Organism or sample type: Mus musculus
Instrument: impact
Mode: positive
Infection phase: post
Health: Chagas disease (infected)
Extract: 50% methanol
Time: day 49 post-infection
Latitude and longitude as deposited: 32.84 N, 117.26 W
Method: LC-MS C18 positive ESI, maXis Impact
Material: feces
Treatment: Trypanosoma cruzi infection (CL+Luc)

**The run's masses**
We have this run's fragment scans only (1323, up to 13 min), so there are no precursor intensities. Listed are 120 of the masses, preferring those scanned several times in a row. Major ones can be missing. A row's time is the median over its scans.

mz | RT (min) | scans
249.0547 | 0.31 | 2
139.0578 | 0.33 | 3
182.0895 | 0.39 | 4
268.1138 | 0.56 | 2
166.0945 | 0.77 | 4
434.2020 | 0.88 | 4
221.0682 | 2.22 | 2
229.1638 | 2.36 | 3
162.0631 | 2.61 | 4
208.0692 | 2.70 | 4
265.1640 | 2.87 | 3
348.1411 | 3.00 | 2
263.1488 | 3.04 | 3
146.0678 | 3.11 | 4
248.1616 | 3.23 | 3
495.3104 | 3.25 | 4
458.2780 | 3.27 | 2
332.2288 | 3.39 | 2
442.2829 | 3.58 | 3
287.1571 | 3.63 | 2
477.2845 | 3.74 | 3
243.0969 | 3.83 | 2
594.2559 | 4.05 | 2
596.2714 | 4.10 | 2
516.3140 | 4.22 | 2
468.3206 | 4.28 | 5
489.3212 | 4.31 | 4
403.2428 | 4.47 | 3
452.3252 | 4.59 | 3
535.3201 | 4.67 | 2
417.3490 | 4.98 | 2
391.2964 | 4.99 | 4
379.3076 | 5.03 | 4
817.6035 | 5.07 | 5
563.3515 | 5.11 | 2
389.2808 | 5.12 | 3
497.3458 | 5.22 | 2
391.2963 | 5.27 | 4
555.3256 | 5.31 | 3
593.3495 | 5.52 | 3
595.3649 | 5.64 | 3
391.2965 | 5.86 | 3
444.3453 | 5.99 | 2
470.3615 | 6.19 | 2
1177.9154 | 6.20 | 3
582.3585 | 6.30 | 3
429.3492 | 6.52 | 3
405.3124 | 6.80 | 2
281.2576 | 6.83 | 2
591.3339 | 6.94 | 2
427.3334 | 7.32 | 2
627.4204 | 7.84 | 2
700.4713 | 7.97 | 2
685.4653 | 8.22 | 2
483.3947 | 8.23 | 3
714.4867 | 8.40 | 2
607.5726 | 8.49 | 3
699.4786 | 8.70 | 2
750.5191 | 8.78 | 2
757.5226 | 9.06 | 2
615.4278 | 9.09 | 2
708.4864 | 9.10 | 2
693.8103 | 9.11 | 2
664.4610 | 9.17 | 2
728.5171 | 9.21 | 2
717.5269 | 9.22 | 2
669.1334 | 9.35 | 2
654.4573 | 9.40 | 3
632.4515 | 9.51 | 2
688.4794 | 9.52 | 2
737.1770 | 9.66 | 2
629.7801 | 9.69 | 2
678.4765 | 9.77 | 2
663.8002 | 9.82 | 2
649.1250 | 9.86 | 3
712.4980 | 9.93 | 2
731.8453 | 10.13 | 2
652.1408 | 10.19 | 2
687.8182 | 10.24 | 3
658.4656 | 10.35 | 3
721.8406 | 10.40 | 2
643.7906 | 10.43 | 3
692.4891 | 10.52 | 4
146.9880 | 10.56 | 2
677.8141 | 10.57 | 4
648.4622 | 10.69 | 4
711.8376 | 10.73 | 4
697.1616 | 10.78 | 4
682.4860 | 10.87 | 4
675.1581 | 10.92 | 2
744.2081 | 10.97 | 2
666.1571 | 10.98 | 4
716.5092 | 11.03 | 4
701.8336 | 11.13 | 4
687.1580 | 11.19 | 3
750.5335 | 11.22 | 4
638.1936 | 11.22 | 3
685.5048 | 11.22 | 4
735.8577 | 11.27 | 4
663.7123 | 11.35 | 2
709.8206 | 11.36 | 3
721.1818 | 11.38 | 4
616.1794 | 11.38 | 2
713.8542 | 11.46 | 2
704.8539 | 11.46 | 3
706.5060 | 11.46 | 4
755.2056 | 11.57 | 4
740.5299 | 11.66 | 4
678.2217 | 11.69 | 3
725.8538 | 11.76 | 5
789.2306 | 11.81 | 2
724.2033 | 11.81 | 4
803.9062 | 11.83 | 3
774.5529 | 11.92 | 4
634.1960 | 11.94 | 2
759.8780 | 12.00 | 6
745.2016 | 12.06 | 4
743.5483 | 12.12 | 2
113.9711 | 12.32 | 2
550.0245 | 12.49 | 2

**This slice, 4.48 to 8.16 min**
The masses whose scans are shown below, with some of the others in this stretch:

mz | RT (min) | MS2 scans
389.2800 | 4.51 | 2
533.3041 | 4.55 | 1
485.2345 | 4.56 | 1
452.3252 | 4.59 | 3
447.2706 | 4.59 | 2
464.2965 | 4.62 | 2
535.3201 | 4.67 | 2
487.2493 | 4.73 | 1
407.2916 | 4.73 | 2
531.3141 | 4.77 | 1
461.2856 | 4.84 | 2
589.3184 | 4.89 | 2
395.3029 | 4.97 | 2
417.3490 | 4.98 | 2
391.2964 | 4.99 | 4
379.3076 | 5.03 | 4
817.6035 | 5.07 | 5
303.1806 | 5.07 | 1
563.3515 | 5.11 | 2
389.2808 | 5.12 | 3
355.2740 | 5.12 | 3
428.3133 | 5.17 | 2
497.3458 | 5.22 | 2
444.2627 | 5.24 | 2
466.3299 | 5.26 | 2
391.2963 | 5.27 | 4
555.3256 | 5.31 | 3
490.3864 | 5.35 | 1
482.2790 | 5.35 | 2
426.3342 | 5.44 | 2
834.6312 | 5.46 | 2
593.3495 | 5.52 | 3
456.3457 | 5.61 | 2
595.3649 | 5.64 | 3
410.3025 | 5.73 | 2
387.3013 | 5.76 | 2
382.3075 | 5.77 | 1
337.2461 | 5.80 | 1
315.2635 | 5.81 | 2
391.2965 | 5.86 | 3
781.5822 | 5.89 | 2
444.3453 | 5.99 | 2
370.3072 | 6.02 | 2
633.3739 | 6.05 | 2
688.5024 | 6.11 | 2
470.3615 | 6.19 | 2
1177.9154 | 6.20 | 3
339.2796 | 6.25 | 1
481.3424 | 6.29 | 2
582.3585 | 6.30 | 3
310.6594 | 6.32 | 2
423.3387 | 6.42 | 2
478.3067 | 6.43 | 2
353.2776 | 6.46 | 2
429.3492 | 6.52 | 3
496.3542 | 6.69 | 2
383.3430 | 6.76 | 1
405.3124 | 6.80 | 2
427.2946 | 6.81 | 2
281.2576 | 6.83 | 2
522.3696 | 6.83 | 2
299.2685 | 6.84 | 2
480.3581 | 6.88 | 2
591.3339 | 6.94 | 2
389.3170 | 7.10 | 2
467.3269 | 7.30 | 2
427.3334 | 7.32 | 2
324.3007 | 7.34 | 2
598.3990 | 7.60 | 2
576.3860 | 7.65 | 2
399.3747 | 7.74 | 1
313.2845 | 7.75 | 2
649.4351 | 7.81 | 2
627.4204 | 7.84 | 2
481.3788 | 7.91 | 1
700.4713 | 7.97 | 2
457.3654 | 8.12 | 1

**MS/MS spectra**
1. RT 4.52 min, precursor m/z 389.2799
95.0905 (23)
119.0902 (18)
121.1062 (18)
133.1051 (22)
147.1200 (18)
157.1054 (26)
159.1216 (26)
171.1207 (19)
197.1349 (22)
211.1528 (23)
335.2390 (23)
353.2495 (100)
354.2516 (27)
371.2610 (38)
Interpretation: No annotation.

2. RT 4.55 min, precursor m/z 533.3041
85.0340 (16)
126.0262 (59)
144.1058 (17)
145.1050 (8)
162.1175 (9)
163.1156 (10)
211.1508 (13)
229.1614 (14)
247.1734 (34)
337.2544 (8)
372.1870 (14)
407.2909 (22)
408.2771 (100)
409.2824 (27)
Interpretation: No annotation.

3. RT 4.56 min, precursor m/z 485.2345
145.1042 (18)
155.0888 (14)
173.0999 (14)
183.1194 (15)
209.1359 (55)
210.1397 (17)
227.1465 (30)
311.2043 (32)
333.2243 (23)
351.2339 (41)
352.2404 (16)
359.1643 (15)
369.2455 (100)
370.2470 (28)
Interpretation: Ion formula probably C24H38O8P+. Much of the strong signal is not assigned to this ion.

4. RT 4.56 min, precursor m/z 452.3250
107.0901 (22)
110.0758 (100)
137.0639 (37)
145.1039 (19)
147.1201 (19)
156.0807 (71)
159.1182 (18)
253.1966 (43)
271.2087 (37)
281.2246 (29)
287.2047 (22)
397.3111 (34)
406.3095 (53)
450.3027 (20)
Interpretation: By mass alone: 159.1182 C12H15+.

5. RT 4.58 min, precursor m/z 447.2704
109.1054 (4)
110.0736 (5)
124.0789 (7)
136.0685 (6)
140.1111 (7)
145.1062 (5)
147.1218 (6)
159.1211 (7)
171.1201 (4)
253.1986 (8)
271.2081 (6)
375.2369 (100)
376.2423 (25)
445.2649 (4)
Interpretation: Tentative formulas, best first: C25H39N2O3S+, score 0.10.

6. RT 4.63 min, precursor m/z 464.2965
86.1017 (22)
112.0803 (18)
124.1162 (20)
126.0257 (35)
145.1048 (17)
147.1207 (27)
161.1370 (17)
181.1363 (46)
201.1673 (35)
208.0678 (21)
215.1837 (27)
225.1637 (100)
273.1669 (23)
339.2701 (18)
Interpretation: Tentative formulas, best first: C25H42N3O3S+, score 0.09.

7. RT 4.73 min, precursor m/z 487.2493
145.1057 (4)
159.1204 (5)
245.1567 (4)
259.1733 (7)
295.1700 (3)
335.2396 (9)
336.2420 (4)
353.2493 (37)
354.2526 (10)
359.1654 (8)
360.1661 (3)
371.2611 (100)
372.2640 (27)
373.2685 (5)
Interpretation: Tentative formulas, best first: C23H39N2O7S+, score 0.08.

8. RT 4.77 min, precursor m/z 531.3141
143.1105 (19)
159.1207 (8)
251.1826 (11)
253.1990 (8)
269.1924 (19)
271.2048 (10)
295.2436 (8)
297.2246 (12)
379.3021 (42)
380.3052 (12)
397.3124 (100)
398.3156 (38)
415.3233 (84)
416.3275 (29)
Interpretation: Ion formula probably C27H48O8P+. This scan alone may not settle the call.

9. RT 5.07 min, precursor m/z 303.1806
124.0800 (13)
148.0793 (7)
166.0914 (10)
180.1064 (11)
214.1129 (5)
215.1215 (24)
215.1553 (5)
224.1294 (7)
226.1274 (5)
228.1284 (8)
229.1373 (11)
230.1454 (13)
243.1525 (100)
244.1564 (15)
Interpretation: Tentative formulas, best first: C16H23N4O2+, score 0.19.

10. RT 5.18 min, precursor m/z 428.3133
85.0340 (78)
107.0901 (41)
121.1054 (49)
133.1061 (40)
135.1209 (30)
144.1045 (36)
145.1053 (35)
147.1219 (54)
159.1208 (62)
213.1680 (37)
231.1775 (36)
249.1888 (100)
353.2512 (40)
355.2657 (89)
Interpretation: Unknown.

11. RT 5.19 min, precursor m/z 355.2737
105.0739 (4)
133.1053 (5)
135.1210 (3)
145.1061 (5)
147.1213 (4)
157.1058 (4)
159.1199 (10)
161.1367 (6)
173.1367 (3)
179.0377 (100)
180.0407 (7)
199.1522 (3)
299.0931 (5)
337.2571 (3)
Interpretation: Tentative formulas, best first: C23H35N2O+, score 0.08.

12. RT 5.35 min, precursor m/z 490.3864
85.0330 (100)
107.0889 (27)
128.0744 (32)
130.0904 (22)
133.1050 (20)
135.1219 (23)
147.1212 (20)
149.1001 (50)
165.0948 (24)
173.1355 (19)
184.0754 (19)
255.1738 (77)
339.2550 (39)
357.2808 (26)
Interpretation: Ion formula probably C30H52NO4+. This scan alone may not settle the call.

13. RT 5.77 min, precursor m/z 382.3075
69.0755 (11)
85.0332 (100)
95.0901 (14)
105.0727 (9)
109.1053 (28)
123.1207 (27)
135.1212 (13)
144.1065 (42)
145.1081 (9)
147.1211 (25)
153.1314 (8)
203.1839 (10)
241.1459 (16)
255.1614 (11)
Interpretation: No confident match or formula.

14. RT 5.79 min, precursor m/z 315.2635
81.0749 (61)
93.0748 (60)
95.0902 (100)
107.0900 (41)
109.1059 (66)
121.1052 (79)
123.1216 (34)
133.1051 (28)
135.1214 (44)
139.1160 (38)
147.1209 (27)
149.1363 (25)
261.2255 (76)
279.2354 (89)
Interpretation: Ion formula probably C17H35N2O3+. This spectrum alone may not be enough to confirm it. Much of the strong signal is not assigned to this ion.

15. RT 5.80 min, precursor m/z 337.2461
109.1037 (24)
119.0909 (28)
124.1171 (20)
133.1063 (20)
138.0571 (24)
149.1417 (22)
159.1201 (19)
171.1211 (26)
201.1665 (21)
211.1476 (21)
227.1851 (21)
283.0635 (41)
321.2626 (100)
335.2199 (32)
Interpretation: By mass alone: 149.1417 C5H17N4O+.

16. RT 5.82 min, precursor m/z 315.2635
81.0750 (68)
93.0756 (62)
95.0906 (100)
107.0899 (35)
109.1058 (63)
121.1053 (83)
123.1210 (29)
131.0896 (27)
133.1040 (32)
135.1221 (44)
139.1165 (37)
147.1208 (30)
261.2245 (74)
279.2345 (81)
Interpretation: Ion formula probably C17H35N2O3+. This spectrum alone may not be enough to confirm it. Much of the strong signal is not assigned to this ion.

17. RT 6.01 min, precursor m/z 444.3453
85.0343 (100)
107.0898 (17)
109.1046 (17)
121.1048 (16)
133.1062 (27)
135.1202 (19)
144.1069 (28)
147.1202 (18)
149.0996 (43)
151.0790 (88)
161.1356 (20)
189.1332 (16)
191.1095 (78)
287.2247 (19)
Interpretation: Not annotated.

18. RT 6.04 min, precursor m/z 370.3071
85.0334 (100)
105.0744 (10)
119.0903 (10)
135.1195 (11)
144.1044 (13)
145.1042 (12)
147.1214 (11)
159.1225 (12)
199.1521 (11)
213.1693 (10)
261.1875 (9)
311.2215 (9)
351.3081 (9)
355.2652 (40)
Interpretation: No annotation.

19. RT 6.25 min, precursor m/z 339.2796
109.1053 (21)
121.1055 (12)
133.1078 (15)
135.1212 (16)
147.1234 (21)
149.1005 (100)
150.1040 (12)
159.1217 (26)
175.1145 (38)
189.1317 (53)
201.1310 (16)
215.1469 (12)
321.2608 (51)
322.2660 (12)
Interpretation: Unknown.

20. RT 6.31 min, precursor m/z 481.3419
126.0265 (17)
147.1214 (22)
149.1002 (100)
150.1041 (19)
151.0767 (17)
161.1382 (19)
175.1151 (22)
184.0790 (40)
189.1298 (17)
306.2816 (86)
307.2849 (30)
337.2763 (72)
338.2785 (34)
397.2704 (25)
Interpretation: No annotation.

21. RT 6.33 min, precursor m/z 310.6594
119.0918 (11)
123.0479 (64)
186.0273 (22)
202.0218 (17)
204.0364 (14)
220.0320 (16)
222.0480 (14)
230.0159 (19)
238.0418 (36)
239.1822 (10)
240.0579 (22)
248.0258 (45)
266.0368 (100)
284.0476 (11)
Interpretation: Not annotated.

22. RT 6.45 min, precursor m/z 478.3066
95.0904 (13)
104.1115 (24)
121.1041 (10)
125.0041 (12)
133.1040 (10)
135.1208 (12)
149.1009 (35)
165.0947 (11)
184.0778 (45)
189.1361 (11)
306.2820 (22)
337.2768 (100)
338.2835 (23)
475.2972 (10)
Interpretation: Ion formula probably C23H44NO9+. This spectrum alone may not be enough to confirm it. Estimated probability 0.55.
Peak formulas, by exact mass:
- 337.2768 = C21H37O3+
- 306.2820 = C20H36NO+
- 184.0778 = C12H10NO+

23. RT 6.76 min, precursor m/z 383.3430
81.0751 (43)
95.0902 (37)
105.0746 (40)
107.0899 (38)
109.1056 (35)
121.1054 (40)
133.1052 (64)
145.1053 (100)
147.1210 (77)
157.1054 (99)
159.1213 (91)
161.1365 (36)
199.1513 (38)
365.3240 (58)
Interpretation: Ion formula probably C26H43N2+. This spectrum alone may not be enough to confirm it. Much of the strong signal is not assigned to this ion.

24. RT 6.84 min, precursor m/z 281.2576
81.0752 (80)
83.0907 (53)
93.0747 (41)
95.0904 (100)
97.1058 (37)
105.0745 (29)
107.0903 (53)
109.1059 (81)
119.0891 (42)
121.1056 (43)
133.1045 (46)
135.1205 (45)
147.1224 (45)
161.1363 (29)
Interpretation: Not annotated.

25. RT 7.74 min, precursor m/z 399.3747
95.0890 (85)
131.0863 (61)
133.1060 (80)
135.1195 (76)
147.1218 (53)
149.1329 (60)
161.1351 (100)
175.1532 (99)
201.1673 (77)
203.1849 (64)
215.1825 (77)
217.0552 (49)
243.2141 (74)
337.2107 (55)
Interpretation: Ion formula probably C27H47N2+.

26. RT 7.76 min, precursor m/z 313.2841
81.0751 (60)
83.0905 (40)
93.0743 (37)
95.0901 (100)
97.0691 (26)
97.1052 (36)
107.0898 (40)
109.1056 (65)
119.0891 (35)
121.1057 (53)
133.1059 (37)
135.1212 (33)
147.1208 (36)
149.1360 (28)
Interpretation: Ion formula probably C18H37N2O2+. This scan alone may not settle the call. Much of the strong signal is not assigned to this ion.

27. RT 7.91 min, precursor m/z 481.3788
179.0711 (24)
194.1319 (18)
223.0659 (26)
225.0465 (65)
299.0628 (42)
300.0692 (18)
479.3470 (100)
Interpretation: Reads as siloxane background ion. This scan alone may not settle the call. Estimated probability 0.93.

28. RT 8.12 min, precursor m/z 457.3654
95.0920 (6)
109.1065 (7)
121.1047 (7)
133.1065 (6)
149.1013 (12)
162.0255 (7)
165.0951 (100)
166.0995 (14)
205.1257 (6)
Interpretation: Ion formula probably C30H49O3+. This scan alone may not settle the call.

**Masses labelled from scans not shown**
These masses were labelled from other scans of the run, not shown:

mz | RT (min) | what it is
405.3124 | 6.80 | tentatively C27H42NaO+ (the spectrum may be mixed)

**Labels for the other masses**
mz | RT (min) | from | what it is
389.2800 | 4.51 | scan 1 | no label
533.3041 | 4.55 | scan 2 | no label
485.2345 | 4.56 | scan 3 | tentatively C24H38O8P+ (the spectrum may be mixed)
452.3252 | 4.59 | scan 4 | no label
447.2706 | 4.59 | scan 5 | no label
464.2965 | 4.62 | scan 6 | no label
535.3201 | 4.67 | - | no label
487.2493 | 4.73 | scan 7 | no label
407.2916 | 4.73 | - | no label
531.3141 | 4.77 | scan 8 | tentatively C27H48O8P+
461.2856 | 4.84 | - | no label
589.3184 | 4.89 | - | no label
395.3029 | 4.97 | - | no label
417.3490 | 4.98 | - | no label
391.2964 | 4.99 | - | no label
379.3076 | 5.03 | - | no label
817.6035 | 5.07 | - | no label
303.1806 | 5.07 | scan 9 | no label
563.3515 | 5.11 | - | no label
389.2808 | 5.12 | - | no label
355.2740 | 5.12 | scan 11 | no label
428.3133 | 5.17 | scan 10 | no label
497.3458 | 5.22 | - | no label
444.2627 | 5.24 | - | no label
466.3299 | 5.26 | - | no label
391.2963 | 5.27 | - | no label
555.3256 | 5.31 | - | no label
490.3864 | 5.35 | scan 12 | tentatively C30H52NO4+
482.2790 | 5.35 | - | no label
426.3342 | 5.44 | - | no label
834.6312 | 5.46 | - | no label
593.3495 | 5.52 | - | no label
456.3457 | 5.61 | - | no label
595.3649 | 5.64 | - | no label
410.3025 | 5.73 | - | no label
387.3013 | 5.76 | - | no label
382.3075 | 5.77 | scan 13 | no label
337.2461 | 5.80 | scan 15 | no label
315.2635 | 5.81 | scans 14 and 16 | tentatively C17H35N2O3+ (the spectrum may be mixed)
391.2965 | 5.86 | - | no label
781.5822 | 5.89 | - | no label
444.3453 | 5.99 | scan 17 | no label
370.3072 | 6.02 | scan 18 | no label
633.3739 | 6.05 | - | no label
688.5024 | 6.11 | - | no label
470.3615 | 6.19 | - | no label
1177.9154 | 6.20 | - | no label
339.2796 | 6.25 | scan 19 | no label
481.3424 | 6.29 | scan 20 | no label
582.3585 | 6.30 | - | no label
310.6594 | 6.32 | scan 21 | no label
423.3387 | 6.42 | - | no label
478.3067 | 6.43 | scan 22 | tentatively C23H44NO9+
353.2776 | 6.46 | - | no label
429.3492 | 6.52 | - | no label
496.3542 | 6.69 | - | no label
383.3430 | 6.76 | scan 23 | tentatively C26H43N2+ (the spectrum may be mixed)
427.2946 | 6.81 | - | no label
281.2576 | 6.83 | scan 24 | no label
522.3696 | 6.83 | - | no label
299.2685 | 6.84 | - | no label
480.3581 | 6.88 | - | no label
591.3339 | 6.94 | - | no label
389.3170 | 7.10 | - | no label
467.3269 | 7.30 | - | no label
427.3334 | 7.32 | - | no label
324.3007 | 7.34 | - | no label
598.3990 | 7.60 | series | probably a PEG-type polymer or detergent, in a series 44.026 Da apart in neutral mass
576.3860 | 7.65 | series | probably a PEG-type polymer or detergent, in a series 44.026 Da apart in neutral mass
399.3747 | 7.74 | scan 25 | tentatively C27H47N2+
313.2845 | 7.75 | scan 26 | tentatively C18H37N2O2+ (the spectrum may be mixed)
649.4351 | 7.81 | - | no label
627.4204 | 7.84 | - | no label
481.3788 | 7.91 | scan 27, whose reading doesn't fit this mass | no label
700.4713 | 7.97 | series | probably a PEG-type polymer or detergent, in a series 44.026 Da apart in neutral mass
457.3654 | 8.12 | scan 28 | tentatively C30H49O3+